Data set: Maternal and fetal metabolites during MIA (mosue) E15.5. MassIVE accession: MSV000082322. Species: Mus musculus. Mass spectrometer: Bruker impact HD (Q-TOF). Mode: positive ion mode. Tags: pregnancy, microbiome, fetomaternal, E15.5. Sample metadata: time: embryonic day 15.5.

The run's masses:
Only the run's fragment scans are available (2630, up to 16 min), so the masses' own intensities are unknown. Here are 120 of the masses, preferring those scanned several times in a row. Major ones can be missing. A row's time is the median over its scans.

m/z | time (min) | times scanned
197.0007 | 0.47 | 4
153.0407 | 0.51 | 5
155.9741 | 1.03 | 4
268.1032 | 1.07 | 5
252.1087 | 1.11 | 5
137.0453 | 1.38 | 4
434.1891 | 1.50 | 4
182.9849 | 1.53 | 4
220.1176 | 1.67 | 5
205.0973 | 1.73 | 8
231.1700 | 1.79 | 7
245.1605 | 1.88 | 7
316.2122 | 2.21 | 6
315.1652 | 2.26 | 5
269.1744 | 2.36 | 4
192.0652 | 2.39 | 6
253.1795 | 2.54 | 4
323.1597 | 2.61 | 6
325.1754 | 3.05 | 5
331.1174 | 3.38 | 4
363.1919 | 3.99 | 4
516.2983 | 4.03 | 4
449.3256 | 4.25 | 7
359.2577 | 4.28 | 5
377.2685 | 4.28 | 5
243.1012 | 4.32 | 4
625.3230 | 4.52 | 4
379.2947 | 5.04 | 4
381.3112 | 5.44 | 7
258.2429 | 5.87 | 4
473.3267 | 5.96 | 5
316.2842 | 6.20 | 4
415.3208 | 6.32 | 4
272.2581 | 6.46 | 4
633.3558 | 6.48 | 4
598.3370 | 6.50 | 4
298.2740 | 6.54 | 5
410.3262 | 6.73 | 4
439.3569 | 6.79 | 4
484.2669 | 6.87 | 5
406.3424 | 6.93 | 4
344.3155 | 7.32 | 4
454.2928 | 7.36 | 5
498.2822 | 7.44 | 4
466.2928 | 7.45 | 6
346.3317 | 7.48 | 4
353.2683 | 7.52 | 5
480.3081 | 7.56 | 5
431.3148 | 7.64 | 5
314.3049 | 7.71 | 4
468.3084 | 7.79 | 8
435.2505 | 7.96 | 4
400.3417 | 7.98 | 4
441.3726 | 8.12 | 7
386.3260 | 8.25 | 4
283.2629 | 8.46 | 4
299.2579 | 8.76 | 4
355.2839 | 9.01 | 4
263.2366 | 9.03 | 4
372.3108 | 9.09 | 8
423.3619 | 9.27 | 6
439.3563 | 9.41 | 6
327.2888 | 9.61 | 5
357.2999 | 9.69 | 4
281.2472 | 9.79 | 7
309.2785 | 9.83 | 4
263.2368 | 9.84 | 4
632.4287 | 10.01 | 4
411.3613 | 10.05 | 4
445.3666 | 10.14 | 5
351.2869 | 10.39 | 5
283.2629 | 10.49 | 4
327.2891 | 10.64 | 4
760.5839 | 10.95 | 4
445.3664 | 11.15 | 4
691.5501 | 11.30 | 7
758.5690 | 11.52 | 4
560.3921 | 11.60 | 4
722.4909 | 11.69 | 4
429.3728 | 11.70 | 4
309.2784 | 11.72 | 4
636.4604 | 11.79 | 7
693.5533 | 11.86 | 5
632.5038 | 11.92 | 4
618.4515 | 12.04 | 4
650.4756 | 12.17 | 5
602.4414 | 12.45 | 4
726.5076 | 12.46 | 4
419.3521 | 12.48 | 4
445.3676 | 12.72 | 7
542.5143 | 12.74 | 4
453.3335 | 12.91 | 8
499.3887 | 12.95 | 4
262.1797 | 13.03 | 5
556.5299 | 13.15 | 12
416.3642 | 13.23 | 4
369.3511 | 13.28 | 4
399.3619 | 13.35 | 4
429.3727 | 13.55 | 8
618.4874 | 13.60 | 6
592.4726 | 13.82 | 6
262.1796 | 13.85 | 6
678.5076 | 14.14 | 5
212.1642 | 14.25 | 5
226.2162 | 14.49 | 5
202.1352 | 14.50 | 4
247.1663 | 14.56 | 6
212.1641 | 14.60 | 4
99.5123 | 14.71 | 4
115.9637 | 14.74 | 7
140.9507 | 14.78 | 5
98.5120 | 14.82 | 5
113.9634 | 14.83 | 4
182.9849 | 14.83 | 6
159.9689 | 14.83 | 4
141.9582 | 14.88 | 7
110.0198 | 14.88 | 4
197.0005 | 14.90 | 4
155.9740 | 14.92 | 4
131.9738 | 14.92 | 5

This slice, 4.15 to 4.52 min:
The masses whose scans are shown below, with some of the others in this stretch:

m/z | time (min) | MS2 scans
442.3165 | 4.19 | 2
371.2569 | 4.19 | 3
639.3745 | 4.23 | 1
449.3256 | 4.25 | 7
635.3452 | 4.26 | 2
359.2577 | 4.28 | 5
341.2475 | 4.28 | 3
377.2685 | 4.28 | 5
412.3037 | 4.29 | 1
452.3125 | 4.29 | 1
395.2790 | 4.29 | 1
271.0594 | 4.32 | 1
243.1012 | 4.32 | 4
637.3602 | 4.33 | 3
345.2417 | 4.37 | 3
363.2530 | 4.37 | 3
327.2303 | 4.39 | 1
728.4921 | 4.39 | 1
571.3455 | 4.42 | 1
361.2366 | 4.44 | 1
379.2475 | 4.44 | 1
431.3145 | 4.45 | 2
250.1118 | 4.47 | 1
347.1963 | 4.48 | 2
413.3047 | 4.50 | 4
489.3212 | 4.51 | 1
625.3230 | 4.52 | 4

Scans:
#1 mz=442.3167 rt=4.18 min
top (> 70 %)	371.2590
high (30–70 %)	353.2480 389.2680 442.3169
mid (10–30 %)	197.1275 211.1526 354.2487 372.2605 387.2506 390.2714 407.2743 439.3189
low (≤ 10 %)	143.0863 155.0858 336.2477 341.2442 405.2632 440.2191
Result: Tentative composition C24H44NO6+.

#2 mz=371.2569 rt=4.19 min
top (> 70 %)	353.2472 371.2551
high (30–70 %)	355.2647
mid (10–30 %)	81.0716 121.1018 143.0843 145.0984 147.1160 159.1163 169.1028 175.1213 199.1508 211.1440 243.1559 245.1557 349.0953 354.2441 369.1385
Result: Precursor loses H2O to 353.2472. Small ions: 159.1163 C12H15+.

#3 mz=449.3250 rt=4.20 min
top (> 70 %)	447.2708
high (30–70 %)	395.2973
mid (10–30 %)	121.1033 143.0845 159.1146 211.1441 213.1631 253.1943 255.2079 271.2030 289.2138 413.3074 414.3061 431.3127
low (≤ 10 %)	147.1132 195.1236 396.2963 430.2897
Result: Ion formula C27H45O5+; adduct and structure open.

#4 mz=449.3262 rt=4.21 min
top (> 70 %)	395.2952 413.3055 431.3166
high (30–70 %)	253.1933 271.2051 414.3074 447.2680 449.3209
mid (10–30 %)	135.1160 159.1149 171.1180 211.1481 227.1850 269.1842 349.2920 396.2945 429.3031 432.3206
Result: Precursor loses 2 H2O to 413.3055, 3 H2O to 395.2952. Small ions: 135.1160 C10H15+.

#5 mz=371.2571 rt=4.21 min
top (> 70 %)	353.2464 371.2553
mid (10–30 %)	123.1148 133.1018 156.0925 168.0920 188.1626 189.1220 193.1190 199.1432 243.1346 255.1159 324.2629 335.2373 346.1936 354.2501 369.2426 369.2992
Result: Ion formula C24H35O3+; adduct and structure open. Possibly formed in the source. Much of the strong signal is not assigned to this ion.

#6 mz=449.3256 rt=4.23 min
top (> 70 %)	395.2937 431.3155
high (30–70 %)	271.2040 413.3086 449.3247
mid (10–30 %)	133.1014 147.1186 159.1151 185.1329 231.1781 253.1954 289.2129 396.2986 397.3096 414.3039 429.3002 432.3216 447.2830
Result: Ion formula C27H45O5+; adduct and structure open.

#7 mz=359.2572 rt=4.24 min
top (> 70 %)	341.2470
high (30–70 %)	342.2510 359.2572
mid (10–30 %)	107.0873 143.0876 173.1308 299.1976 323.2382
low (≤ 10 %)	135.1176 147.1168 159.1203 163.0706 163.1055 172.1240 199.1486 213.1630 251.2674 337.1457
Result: Likely formula C23H34O3 ([M+H]+, ion C23H35O3+). Estimated probability 0.79.
Peak assignments: 135.1176: C10H15+; 147.1168: C11H15+; 199.1486: C15H19+; 213.1630: C16H21+; 341.2470: C23H33O2+; 359.2572: C23H35O3+ (precursor)

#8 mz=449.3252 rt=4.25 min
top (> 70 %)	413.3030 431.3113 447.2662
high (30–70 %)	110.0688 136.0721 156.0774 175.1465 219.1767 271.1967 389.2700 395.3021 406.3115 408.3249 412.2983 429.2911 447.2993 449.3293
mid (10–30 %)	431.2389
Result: Tentative composition C27H45O5+. Much of the strong signal is not assigned to this ion.

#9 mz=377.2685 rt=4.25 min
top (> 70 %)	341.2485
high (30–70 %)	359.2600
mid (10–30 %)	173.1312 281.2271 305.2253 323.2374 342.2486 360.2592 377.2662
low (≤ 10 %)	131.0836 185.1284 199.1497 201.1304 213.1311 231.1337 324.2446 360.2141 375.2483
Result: Likely formula C23H36O4 ([M+H]+, ion C23H37O4+).

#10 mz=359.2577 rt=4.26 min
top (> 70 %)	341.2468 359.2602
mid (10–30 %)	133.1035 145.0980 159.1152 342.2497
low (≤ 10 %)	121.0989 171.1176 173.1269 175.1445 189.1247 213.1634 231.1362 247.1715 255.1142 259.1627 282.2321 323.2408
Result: Comes out with scan 9, and together they fit one molecule, C23H36O4, as [M+H]+ there and [M+H-H2O]+ here. Going by this scan only: Precursor loses H2O to 341.2468. Candidate ion formulas, none certain: C23H35O3+, score 0.57. Assuming C23H35O3+: assigned product ions: 341.2468 C23H33O2+, 213.1634 C16H21+.

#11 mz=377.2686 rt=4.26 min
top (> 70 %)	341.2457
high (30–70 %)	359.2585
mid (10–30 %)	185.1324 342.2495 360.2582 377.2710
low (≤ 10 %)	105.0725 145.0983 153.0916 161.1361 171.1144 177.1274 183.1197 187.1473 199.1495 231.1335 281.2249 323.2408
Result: Likely formula C23H36O4 ([M+H]+, ion C23H37O4+). A better scan would help confirm this. Estimated probability 0.73.
Peak assignments: 153.0916: C9H13O2+; 177.1274: C12H17O+; 185.1324: C14H17+; 187.1473: C14H19+; 281.2249: C21H29+; 341.2457: C23H33O2+; 359.2585: C23H35O3+; 377.2710: C23H37O4+ (precursor)

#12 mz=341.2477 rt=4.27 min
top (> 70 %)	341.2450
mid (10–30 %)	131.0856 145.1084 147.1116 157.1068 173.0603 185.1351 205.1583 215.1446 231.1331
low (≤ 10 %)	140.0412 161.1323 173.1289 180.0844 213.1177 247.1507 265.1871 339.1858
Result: Ion formula C23H33O2+; adduct and structure open. A better scan would help confirm this.

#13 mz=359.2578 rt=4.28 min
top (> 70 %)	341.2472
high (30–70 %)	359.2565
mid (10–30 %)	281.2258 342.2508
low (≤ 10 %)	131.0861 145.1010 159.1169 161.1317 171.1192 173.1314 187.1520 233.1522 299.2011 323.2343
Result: Elutes with scan 9, and the two masses fit one molecule, C23H36O4, as [M+H]+ there and [M+H-H2O]+ here. The ion is then C23H35O3+.
Chance of each structure for C23H38O5 [M+H-2H2O]+: Norcholic acid, CC(CC(=O)O)C1CCC2C3C(O)CC4CC(O)CCC4(C)C3CC(O)C12C (0.20); something else (0.80)
Peak assignments: 131.0861: C10H11+; 145.1010: C11H13+; 159.1169: C12H15+; 161.1317: C12H17+; 173.1314: C13H17+; 233.1522: C15H21O2+; 281.2258: C21H29+; 299.2011: C20H27O2+; 341.2472: C23H33O2+; 359.2565: C23H35O3+ (precursor)

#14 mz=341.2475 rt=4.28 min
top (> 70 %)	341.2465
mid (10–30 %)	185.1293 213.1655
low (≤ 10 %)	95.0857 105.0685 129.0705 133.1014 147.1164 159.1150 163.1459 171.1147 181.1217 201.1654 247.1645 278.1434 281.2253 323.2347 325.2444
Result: Ion formula C23H33O2+; adduct and structure open.

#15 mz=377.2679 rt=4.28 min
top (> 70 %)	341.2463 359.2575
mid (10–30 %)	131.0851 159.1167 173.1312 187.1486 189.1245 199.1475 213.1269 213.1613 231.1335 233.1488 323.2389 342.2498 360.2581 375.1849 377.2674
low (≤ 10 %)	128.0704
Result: Likely formula C23H36O4 ([M+H]+, ion C23H37O4+). Estimated probability 0.78. Likely class: Steroids and steroid derivatives.
Peak assignments: 131.0851: C10H11+; 159.1167: C12H15+; 173.1312: C13H17+; 187.1486: C14H19+; 199.1475: C15H19+; 341.2463: C23H33O2+; 359.2575: C23H35O3+; 377.2674: C23H37O4+ (precursor)

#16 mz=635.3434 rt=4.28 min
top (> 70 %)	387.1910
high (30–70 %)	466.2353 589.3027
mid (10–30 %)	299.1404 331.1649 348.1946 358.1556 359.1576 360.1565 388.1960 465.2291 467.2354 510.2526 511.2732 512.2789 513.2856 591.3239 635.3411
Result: Precursor loses C2H6O to 589.3027.

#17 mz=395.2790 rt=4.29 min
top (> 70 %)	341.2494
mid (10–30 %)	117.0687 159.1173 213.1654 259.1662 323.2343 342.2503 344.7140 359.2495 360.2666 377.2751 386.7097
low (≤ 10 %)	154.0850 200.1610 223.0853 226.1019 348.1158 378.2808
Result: Tentative composition C23H39O5+.

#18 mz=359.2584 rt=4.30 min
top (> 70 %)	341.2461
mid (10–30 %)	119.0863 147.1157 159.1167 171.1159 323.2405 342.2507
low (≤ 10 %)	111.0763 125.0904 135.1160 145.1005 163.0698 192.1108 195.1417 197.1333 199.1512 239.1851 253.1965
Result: Comes out with scan 9, and together they fit one molecule, C23H36O4, as [M+H]+ there and [M+H-H2O]+ here. That would make the ion C23H35O3+.
Peak assignments: 135.1160: C10H15+; 145.1005: C11H13+; 147.1157: C11H15+; 159.1167: C12H15+; 171.1159: C13H15+; 341.2461: C23H33O2+

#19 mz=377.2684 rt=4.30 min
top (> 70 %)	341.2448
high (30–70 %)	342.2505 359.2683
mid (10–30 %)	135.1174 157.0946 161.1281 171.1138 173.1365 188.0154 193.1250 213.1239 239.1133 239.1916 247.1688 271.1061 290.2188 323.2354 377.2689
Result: Ion formula C23H37O4+; adduct and structure open. Much of the strong signal is not assigned to this ion.

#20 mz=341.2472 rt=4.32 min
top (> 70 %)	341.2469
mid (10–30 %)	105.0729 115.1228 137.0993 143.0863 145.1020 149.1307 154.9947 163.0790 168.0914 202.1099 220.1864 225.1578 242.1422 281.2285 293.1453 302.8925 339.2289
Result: Ion formula C23H33O2+; adduct and structure open. A better scan would help confirm this. Much of the strong signal is not assigned to this ion.

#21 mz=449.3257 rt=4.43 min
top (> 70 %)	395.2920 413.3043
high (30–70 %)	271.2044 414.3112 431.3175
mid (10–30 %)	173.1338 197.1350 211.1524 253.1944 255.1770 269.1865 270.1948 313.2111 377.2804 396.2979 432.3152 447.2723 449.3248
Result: Tentative composition C27H45O5+. Another ion of the same compound would help confirm this.

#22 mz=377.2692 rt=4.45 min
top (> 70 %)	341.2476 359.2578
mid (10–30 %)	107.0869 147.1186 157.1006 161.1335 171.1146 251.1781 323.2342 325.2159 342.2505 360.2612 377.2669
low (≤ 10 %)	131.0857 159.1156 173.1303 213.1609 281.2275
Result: Tentative composition C23H37O4+. A better scan would help confirm this. Estimated probability 0.87.
Peak assignments: 131.0857: C10H11+; 157.1006: C12H13+; 159.1156: C12H15+; 325.2159: C22H29O2+; 341.2476: C23H33O2+; 359.2578: C23H35O3+; 377.2669: C23H37O4+ (precursor)

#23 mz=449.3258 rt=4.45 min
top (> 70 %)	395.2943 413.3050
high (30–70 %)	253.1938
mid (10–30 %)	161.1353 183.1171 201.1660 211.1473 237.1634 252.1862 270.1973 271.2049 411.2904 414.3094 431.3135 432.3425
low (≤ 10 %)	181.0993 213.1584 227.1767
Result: Ion formula C27H45O5+; adduct and structure open. Estimated probability 0.99.
Chance of each structure for C27H46O6 [M+H-H2O]+: CC(CCCC(C)C1C(O)CC2C3C(O)CC4CC(O)CCC4(C)C3CC(O)C21C)C(=O)O (0.10); something else (0.90)
Peak assignments: 183.1171: C14H15+; 211.1473: C16H19+; 237.1634: C18H21+; 270.1973: C19H26O+•; 271.2049: C19H27O+; 395.2943: C27H39O2+; 413.3050: C27H41O3+; 431.3135: C27H43O4+

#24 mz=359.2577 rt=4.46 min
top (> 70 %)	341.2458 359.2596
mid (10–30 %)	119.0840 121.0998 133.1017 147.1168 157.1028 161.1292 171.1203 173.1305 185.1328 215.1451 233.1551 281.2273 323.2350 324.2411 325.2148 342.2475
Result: This mass peaks at the same time as that of scan 9, and together they fit one molecule, C23H36O4, as [M+H]+ there and [M+H-H2O]+ here. Without that clue: Precursor loses H2O to 341.2458. Candidate ion formulas, none certain: C23H35O3+, score 0.88. Assuming C23H35O3+: fragment formulas: 341.2458 C23H33O2+, 325.2148 C22H29O2+, 185.1328 C14H17+, 147.1168 C11H15+, 133.1017 C10H13+.

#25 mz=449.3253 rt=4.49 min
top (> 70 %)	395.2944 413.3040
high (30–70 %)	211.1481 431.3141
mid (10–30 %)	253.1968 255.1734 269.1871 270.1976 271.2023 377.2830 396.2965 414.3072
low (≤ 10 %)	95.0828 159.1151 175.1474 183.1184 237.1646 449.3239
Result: Ion formula C27H45O5+; adduct and structure open. Estimated probability 0.99.
Chance of each structure for C27H46O6 [M+H-H2O]+: CC(CCCC(C)C1C(O)CC2C3C(O)CC4CC(O)CCC4(C)C3CC(O)C21C)C(=O)O (0.10); something else (0.90)
Peak assignments: 175.1474: C13H19+; 211.1481: C16H19+; 270.1976: C19H26O+•; 377.2830: C27H37O+; 395.2944: C27H39O2+; 413.3040: C27H41O3+; 431.3141: C27H43O4+; 449.3239: C27H45O5+ (precursor)

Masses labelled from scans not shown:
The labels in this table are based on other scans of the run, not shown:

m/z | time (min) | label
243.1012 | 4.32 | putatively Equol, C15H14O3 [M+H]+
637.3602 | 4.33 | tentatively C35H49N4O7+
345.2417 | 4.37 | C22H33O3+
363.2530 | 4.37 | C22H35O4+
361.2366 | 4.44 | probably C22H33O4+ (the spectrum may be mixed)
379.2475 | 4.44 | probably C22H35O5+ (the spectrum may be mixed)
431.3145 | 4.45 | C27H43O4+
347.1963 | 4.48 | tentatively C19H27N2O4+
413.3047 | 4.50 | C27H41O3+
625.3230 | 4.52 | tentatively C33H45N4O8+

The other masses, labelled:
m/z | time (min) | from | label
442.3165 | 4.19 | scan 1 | tentatively C24H44NO6+
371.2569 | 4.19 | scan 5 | probably C24H35O3+ (the spectrum may be mixed)
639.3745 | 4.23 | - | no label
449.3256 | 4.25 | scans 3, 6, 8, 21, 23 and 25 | probably C27H45O5+
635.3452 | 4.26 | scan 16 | no label
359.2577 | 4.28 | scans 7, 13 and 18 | probably C23H34O3 [M+H]+
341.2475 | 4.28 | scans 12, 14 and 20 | probably C23H33O2+
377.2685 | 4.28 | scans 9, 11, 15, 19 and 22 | probably C23H36O4 [M+H]+
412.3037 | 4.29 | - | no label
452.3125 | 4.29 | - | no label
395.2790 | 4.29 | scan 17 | tentatively C23H39O5+
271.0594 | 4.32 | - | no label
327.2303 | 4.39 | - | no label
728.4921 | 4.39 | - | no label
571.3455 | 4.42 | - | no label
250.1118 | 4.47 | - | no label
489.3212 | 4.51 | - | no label